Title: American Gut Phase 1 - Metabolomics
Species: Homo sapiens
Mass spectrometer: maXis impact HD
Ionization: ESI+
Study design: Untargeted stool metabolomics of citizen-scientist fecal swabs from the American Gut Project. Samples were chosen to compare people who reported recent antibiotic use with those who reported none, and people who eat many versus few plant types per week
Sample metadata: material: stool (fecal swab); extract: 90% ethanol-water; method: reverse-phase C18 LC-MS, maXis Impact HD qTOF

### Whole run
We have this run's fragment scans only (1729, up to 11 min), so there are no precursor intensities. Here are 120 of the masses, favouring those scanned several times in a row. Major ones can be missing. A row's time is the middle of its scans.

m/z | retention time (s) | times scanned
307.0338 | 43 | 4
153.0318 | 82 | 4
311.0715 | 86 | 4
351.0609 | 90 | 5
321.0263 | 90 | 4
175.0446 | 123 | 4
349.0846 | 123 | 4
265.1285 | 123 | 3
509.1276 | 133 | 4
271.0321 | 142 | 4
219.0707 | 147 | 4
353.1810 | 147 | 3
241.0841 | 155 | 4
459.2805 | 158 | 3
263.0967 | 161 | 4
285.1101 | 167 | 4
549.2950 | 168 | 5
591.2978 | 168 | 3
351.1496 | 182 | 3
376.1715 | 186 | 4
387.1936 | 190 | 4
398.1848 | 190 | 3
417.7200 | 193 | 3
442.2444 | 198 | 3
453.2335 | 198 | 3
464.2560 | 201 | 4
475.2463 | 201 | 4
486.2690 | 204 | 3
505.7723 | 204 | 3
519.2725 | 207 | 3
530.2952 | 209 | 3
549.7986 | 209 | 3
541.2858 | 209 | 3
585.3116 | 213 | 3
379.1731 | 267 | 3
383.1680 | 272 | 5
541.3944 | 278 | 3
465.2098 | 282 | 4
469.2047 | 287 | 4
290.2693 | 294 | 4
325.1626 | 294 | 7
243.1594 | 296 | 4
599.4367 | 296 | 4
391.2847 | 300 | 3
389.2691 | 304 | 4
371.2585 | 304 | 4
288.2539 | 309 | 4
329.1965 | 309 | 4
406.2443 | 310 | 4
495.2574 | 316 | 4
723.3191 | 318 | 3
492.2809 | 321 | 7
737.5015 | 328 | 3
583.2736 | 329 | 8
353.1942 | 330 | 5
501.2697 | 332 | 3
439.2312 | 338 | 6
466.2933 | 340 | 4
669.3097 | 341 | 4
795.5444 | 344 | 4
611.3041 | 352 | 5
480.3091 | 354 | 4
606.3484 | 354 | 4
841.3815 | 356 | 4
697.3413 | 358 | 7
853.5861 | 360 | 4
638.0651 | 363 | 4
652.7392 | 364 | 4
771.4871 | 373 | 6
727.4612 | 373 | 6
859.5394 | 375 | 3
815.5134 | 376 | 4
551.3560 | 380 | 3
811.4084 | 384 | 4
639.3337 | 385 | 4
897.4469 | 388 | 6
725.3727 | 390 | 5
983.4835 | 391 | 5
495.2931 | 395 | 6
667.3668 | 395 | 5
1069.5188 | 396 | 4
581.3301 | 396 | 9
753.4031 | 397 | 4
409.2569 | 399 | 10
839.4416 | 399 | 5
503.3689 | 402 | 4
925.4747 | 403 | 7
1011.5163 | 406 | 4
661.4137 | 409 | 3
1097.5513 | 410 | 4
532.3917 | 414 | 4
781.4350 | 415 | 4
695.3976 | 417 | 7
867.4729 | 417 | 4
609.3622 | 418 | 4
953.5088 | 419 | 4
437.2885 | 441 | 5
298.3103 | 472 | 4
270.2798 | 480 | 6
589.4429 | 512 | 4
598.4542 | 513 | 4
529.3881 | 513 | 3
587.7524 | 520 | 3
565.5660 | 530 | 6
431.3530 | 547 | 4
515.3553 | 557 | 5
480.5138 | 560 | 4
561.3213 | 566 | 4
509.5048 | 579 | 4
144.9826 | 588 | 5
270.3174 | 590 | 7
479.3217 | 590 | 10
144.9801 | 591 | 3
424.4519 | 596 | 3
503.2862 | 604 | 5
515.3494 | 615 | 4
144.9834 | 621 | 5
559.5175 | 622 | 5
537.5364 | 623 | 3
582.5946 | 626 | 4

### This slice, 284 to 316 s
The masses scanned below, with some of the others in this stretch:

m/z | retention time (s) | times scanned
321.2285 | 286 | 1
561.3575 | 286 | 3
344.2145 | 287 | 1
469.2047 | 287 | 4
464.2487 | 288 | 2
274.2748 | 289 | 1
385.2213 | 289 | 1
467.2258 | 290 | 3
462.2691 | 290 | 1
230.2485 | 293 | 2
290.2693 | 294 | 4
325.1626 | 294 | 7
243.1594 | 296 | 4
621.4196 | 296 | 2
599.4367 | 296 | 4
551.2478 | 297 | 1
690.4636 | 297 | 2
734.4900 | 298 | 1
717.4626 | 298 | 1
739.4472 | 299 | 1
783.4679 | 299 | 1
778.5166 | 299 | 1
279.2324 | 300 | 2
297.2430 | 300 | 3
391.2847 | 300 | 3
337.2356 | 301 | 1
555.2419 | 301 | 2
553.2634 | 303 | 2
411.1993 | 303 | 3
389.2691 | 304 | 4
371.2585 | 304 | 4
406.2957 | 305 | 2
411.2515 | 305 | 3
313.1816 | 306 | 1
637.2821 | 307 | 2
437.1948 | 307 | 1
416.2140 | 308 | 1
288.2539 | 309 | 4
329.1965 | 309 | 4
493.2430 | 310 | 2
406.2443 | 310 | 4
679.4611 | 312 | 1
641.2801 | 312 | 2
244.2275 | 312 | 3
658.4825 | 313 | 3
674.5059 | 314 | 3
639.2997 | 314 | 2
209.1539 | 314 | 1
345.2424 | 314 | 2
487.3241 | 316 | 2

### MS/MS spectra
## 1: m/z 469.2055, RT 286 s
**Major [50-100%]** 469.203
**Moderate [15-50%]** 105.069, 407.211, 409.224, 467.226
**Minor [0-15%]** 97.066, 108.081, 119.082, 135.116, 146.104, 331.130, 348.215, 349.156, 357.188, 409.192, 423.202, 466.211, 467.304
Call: Tentative composition C21H34NaO10+. This scan alone may not settle the call.

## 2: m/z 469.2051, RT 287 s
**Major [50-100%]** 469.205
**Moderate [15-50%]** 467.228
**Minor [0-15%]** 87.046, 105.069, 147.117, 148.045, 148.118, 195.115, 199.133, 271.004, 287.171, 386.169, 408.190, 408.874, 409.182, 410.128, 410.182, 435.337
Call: Composition C21H34NaO10+; not identified further. This scan alone may not settle the call.

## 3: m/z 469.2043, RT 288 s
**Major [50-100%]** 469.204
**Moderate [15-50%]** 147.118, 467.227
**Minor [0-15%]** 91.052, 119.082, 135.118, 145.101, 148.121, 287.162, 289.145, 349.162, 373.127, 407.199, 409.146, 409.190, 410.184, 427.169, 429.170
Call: Composition C21H34NaO10+; not identified further. This scan alone may not settle the call.

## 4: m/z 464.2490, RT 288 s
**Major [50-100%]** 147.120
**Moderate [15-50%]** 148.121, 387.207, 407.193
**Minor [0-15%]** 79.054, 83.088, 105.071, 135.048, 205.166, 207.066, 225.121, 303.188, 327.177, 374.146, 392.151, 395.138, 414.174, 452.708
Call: Tentative composition C26H34N5OS+. This scan alone may not settle the call. (p = 0.77).
Peaks:
- m/z 79.054 C6H7+
- m/z 147.120 C8H19S+
- m/z 207.066 C12H7N4+
- m/z 303.188 C18H27N2S+ (loss of C8H7N3O)
- m/z 327.177 C21H27OS+ (loss of C5H7N5)
- m/z 387.207 C20H29N5OS+•
- m/z 392.151 C21H22N5OS+ (loss of C5H12)

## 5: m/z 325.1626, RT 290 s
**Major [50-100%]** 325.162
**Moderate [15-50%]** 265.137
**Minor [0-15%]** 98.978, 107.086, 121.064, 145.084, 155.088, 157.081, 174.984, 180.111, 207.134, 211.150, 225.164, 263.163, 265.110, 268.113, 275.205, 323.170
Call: Tentative composition C15H26NaO6+. This scan alone may not settle the call.

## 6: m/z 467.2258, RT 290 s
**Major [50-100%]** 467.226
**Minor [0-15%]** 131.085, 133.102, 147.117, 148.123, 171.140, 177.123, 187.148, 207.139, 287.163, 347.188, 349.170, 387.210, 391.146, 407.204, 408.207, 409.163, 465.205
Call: Tentative composition C22H36NaO9+. This scan alone may not settle the call.

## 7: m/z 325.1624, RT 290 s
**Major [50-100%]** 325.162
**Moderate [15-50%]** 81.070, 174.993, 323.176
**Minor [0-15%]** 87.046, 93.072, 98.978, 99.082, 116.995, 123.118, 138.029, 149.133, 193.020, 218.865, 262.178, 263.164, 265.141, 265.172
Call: Tentative composition C15H26NaO6+. This scan alone may not settle the call.

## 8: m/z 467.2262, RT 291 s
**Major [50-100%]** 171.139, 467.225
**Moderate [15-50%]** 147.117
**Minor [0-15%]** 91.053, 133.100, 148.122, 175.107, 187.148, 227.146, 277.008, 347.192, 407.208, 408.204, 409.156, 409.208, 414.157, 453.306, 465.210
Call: Tentative composition C22H36NaO9+. This scan alone may not settle the call.

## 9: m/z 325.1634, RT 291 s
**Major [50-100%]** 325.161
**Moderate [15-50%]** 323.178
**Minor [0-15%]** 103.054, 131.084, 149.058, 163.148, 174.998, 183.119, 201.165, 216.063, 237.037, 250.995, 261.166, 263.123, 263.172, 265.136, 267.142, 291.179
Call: Tentative composition C15H26NaO6+. This scan alone may not settle the call.

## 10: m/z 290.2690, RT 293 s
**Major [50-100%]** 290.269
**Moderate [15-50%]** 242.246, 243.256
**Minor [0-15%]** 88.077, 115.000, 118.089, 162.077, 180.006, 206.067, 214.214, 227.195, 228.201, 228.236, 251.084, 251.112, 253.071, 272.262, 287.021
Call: Composition C16H36NO3+; not identified further. This scan alone may not settle the call.

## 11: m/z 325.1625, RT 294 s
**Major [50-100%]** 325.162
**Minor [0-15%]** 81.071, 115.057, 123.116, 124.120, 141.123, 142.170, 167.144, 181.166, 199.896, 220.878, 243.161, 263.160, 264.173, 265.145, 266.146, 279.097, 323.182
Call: Tentative composition C15H26NaO6+. This scan alone may not settle the call.

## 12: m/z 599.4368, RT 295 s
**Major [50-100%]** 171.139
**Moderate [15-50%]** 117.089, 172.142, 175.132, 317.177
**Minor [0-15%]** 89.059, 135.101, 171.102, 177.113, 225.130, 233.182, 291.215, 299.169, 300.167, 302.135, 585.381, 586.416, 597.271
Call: Composition C30H63O11+; not identified further. This scan alone may not settle the call.

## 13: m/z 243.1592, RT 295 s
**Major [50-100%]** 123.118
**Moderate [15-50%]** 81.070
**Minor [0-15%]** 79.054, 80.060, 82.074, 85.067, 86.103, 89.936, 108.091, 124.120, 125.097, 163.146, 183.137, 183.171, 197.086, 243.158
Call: Composition C13H23O4+; not identified further. This scan alone may not settle the call.

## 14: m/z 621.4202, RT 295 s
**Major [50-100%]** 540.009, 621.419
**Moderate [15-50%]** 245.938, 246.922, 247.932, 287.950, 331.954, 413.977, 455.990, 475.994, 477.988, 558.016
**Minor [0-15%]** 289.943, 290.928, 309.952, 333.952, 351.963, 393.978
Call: Tentative composition C30H62NaO11+. Another ion of the same compound would help confirm this. Some main peaks are unassigned, so the spectrum may be mixed.

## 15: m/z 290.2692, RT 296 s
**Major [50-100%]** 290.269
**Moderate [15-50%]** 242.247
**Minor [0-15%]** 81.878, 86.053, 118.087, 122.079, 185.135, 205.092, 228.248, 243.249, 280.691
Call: Ion C16H36NO3+, likely [M+H]+ of C16H35NO3; structure open. This scan alone may not settle the call. (p = 0.80).
Peaks:
- m/z 118.087 C5H12NO2+ (loss of C11H24O)
- m/z 242.247 C15H32NO+ (loss of CH4O2)
- m/z 290.269 precursor

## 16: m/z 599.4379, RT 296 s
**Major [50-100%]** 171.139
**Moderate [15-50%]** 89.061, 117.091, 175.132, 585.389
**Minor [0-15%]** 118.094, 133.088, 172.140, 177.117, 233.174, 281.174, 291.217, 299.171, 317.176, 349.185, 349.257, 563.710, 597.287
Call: Tentative composition C30H63O11+. This scan alone may not settle the call.

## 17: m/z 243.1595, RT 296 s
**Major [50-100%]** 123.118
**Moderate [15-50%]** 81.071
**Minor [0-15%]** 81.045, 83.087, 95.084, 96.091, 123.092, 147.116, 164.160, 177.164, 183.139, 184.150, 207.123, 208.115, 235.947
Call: Composition C13H23O4+; not identified further. This scan alone may not settle the call.

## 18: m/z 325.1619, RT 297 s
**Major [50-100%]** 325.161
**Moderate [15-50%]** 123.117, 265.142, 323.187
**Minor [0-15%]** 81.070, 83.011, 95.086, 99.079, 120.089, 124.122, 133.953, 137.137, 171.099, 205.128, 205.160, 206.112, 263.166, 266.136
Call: Tentative composition C15H26NaO6+. This scan alone may not settle the call. (p = 0.71).
Peaks:
- m/z 81.070 C6H9+
- m/z 95.086 C7H11+
- m/z 123.117 C9H15+
- m/z 171.099 C7H16NaO3+ (loss of C8H10O3)
- m/z 325.161 precursor

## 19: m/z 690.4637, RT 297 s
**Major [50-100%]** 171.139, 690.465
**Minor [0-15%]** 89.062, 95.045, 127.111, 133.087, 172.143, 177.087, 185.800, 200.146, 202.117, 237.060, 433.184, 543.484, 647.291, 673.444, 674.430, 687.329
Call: Tentative composition C32H68NO14+.

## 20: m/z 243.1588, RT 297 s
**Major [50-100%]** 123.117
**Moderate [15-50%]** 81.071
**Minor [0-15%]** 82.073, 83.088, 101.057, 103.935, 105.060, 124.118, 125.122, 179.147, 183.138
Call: Ion C13H23O4+, likely [M+H]+ of C13H22O4; structure open. This scan alone may not settle the call. (p = 0.88).
Peaks:
- m/z 123.117 C9H15+ (loss of C4H8O4)
- m/z 183.138 C11H19O2+ (loss of C2H4O2)

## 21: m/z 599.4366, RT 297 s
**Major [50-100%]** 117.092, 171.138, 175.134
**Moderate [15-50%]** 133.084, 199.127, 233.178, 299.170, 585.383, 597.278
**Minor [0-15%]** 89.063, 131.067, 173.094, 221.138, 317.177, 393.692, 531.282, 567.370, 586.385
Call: Composition C30H63O11+; not identified further. This scan alone may not settle the call.

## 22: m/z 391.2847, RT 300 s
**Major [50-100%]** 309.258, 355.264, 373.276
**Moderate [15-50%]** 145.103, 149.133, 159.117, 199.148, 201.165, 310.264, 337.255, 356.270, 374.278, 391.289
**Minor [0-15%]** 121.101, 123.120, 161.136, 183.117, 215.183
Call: [M+H]+ of C24H38O4; best candidate, uncertain: 12-Ketolithocholic acid, CC(CCC(=O)O)C1CCC2C3CCC4CC(O)CCC4(C)C3CC(=O)C12C.

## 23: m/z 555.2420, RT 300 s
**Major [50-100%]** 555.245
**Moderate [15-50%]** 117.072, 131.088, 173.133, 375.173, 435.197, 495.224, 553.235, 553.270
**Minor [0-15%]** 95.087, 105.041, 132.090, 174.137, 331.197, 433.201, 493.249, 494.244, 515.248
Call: Unassigned.

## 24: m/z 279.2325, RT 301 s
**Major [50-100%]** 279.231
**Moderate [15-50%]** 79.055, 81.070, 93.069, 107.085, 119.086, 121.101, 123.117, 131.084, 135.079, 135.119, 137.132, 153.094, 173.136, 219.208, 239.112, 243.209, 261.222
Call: Composition C18H31O2+; not identified further.

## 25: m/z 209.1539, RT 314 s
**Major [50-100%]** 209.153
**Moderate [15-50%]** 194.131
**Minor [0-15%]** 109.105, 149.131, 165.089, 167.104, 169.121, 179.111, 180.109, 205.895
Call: Composition C13H21O2+; not identified further. This scan alone may not settle the call.

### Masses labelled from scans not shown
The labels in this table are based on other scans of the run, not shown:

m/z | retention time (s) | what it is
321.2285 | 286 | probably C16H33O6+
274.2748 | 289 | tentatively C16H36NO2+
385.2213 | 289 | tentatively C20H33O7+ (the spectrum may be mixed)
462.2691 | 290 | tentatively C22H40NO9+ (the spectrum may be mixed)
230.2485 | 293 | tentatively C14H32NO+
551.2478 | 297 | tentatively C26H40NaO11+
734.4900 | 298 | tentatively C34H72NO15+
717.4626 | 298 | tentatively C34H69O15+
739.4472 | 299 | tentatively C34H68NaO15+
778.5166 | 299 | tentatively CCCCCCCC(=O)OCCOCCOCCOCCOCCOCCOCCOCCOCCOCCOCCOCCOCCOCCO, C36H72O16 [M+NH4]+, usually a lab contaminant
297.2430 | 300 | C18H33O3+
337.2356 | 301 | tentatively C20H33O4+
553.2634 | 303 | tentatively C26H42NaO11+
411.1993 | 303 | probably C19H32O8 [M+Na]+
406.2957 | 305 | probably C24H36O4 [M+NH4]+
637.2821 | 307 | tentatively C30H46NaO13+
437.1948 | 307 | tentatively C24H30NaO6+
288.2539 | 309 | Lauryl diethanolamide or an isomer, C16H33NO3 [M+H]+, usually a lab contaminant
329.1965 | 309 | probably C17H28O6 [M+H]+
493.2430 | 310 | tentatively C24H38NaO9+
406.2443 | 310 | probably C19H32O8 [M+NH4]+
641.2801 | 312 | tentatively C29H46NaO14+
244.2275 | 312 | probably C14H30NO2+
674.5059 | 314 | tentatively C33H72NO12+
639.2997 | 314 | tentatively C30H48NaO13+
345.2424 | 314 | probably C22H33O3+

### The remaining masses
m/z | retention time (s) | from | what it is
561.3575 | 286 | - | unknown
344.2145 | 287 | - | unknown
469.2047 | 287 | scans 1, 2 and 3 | tentatively C21H34NaO10+
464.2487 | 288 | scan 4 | tentatively C26H34N5OS+
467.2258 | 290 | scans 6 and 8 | tentatively C22H36NaO9+
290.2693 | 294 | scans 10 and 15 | probably C16H35NO3 [M+H]+
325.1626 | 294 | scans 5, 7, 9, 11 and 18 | tentatively C15H26NaO6+
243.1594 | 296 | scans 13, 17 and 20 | probably C13H22O4 [M+H]+
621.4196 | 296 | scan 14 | tentatively C30H62NaO11+ (the spectrum may be mixed)
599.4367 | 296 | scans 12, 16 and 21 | probably C30H63O11+
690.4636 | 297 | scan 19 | tentatively C32H68NO14+
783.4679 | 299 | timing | probably [M+Na]+ of the molecule that gives 778.5166 (C36H72O16), usually a lab contaminant
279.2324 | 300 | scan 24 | probably C18H31O2+
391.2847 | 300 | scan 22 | tentatively 12-Ketolithocholic acid, C24H38O4 [M+H]+
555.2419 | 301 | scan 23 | unknown
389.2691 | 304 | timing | probably [M+H]+ of the molecule that gives 406.2957 (C24H36O4)
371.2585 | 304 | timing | probably [M+H-H2O]+ of the molecule that gives 406.2957 (C24H36O4)
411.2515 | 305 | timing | probably [M+Na]+ of the molecule that gives 406.2957 (C24H36O4)
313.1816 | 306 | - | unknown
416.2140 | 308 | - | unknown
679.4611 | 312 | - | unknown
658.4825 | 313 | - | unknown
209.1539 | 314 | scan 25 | probably C13H21O2+
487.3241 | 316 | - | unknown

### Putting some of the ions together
- At 299 s, 2 masses probably come from one molecule, tentatively CCCCCCCC(=O)OCCOCCOCCOCCOCCOCCOCCOCCOCCOCCOCCOCCOCCOCCO (C36H72O16), usually a lab contaminant: 778.5166 [M+NH4]+ and 783.4679 [M+Na]+.
- At 305 s, 4 masses probably come from one molecule, C24H36O4: 406.2957 [M+NH4]+, 389.2691 [M+H]+, 411.2515 [M+Na]+ and 371.2585 [M+H-H2O]+.